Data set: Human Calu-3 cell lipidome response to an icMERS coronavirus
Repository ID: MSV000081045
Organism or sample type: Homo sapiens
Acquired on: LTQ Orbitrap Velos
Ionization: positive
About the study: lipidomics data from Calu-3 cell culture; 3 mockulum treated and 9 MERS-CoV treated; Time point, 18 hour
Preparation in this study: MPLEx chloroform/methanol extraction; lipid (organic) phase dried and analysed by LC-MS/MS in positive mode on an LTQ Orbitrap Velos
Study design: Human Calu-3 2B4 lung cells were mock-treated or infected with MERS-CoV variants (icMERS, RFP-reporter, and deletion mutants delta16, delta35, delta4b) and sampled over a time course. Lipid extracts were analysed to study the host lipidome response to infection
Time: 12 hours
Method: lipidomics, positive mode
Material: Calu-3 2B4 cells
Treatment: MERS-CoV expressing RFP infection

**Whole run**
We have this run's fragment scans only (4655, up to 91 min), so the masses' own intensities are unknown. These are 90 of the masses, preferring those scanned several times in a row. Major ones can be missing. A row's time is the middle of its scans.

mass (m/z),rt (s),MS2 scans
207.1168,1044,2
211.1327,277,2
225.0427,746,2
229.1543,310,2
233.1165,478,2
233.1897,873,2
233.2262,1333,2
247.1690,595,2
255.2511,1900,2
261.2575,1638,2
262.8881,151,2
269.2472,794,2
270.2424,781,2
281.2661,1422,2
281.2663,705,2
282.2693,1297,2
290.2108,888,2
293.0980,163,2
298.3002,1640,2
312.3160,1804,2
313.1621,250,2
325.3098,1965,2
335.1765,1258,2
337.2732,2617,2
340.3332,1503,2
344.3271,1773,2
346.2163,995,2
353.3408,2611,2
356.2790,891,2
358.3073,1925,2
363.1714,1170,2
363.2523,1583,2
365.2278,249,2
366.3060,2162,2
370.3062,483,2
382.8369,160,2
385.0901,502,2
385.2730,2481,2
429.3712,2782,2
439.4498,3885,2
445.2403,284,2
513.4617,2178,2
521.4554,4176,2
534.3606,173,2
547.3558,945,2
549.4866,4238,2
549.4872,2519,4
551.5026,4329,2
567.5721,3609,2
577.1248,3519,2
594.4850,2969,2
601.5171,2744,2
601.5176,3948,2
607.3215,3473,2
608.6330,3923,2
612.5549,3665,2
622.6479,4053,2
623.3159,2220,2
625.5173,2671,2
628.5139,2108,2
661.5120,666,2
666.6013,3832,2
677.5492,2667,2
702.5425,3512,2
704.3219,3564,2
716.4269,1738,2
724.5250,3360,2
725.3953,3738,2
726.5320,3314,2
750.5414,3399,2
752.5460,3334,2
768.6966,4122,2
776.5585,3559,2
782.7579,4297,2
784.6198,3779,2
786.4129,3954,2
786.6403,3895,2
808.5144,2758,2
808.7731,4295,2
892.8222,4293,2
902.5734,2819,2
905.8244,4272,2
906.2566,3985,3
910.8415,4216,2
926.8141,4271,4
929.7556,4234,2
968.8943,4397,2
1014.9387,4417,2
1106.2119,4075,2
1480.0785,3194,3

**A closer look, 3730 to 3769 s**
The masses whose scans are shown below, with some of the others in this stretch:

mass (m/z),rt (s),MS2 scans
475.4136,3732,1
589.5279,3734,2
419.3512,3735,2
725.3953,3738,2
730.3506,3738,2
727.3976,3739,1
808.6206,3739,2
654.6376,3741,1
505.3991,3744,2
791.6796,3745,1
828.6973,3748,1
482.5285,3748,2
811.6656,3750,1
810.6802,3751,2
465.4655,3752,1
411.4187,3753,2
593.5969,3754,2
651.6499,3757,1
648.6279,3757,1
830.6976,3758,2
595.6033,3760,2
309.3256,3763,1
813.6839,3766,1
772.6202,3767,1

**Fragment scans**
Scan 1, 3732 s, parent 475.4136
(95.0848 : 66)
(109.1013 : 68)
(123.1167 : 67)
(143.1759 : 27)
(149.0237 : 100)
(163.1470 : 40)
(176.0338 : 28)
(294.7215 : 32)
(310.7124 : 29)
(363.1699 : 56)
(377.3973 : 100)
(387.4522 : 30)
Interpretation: Tentative composition C31H55O3+.

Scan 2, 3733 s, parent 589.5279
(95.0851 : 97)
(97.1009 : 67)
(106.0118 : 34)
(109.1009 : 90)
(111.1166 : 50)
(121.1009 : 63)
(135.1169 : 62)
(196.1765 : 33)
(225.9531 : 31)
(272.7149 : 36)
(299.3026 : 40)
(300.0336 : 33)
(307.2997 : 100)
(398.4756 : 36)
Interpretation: Tentative composition C37H69N2O3+. Another ion of the same compound would help confirm this.
Peak assignments:
307.2997 C21H39O+
135.1169 C10H15+
121.1009 C9H13+
111.1166 C8H15+
109.1009 C8H13+
97.1009 C7H13+
95.0851 C7H11+

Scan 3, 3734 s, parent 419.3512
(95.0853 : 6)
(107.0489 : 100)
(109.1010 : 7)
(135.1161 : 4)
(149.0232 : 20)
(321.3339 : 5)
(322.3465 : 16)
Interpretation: Tentatively octadecyl 3-(4-hydroxyphenyl)propanoate, CCCCCCCCCCCCCCCCCCOC(=O)CCc1ccc(O)cc1 or a related isomer (C27H46O3, [M+H]+).
Peak assignments:
135.1161 C10H15+
109.1010 C8H13+
107.0489 C7H7O+
95.0853 C7H11+
Candidates for C27H46O3 [M+H]+, with the chance of each:
octadecyl 3-(4-hydroxyphenyl)propanoate, CCCCCCCCCCCCCCCCCCOC(=O)CCc1ccc(O)cc1: 0.34
decyl 3-(3,5-ditert-butyl-4-hydroxyphenyl)propanoate, CCCCCCCCCCOC(=O)CCc1cc(C(C)(C)C)c(O)c(C(C)(C)C)c1: 0.04
not listed: 0.62

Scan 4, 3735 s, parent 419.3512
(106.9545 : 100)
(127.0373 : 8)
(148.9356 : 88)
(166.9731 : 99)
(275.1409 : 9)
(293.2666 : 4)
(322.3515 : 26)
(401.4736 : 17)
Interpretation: The ion is C27H47O3+. This scan alone may not settle the call. Much of the strong signal is not assigned to this ion.

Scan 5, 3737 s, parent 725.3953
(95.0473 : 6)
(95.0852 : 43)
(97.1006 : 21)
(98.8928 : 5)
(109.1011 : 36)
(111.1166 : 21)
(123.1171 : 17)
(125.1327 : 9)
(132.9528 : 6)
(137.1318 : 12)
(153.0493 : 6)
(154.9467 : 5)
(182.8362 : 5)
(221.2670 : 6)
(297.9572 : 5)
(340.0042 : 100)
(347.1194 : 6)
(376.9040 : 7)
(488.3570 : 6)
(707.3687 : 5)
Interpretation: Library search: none. Formula: undetermined. By mass alone: 137.1318 C10H17+, 125.1327 C9H17+, 123.1171 C9H15+, 111.1166 C8H15+, 109.1011 C8H13+, 97.1006 C7H13+, 95.0852 C7H11+.

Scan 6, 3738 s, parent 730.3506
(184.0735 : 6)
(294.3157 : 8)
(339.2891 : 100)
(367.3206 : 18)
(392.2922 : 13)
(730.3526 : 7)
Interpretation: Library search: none. Formula candidates: C31H56NO18+ 0.11.

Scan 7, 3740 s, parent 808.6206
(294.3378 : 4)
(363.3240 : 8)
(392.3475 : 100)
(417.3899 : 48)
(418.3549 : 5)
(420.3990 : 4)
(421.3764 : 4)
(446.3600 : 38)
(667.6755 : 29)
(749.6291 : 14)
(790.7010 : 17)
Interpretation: The ion is C47H87NO7P+. This scan alone may not settle the call.

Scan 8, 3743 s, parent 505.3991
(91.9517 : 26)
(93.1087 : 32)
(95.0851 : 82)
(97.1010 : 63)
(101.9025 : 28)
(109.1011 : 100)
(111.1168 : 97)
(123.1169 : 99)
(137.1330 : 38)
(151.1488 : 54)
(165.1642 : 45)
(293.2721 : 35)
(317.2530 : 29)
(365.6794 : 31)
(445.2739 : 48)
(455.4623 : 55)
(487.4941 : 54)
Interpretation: Tentative composition C30H53N2O4+.
Peak assignments:
165.1642 C12H21+
151.1488 C11H19+
137.1330 C10H17+
123.1169 C9H15+
111.1168 C8H15+
109.1011 C8H13+
97.1010 C7H13+
95.0851 C7H11+

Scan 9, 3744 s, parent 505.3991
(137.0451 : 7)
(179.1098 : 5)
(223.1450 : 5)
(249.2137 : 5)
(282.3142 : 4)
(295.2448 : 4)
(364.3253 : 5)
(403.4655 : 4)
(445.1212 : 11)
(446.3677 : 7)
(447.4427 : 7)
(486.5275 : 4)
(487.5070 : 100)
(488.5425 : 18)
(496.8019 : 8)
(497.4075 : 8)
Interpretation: Tentative composition C30H53N2O4+. This scan alone may not settle the call.

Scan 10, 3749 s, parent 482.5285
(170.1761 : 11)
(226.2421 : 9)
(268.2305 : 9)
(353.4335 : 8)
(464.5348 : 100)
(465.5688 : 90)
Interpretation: The ion is C32H68NO+. This scan alone may not settle the call. Much of the strong signal is not assigned to this ion.

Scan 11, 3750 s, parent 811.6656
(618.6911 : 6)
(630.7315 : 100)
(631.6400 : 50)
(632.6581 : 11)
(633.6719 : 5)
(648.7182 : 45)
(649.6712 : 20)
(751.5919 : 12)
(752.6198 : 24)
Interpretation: Tentative composition C45H93N2NaO6P+. This scan alone may not settle the call.

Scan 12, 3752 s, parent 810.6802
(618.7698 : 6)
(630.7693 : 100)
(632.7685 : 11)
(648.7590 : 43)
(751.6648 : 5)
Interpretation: The ion is C48H92NO8+. This scan alone may not settle the call. Much of the strong signal is not assigned to this ion.

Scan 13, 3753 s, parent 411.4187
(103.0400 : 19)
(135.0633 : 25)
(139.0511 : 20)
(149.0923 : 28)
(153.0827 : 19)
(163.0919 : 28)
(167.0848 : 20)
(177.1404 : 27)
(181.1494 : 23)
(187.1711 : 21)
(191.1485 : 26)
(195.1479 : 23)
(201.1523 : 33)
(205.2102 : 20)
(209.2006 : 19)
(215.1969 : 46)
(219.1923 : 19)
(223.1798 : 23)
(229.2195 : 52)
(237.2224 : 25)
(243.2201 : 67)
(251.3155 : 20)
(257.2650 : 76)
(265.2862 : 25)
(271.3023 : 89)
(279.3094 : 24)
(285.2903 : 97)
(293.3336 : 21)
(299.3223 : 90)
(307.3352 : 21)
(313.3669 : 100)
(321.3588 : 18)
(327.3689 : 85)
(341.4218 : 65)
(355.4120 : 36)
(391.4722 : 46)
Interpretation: Tentative composition C27H55O2+. This scan alone may not settle the call. Much of the strong signal is not assigned to this ion.

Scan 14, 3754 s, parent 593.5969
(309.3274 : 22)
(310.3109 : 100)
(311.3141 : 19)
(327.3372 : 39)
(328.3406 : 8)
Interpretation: [M+H]+ of C38H76N2O2; probably CCCCCCCCCCCCCCCCCC(=O)NCCNC(=O)CCCCCCCCCCCCCCCCC or a near isomer. Likely class: Fatty Acyls.
Peak assignments:
327.3372 C20H43N2O+
310.3109 C20H40NO+
309.3274 C20H41N2+

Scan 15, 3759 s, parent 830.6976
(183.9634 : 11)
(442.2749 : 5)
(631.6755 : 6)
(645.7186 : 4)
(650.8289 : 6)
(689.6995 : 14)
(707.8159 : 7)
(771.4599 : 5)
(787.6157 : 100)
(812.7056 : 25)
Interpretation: The ion is C48H97NO7P+. This scan alone may not settle the call. Much of the strong signal is not assigned to this ion.

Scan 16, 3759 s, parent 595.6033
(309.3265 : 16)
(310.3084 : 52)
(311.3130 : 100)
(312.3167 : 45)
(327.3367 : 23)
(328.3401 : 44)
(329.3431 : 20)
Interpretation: Tentative composition C38H77N2O2+. The selected precursor is its M+2 isotope peak.

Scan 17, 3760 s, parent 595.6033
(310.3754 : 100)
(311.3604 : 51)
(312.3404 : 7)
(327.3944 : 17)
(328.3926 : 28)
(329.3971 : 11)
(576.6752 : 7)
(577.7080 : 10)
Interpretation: Tentative composition C38H77N2O2+. The selected precursor is its M+2 isotope peak.

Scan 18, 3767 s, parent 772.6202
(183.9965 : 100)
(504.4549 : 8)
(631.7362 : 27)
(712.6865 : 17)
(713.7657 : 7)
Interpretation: Tentative composition C44H87NO7P+. Much of the strong signal is not assigned to this ion.

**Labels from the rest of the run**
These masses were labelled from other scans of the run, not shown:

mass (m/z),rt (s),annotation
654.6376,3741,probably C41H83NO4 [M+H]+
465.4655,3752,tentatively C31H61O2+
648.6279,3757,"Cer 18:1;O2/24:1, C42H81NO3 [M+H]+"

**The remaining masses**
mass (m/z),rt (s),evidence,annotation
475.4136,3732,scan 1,tentatively C31H55O3+
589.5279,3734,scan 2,tentatively C37H69N2O3+
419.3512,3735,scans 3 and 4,"tentatively octadecyl 3-(4-hydroxyphenyl)propanoate or an isomer, C27H46O3 [M+H]+, usually a lab contaminant"
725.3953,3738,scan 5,not assigned
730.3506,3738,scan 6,not assigned
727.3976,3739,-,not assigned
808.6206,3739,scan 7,probably C47H87NO7P+
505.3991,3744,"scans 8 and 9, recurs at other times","tentatively C30H53N2O4+ (perhaps background, or a peak's tail)"
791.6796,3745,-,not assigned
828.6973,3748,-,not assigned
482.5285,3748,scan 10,probably C32H68NO+ (the spectrum may be mixed)
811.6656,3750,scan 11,tentatively C45H93N2NaO6P+
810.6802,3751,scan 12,probably C48H92NO8+ (the spectrum may be mixed)
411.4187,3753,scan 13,tentatively C27H55O2+ (the spectrum may be mixed)
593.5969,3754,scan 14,"likely CCCCCCCCCCCCCCCCCC(=O)NCCNC(=O)CCCCCCCCCCCCCCCCC or an isomer, C38H76N2O2 [M+H]+, usually a lab contaminant"
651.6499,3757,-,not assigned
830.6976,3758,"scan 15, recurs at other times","probably C48H97NO7P+ (the spectrum may be mixed) (perhaps background, or a peak's tail)"
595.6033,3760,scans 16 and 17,perhaps an isotope peak of C38H77N2O2+
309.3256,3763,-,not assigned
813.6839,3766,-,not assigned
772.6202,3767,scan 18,tentatively C44H87NO7P+ (the spectrum may be mixed)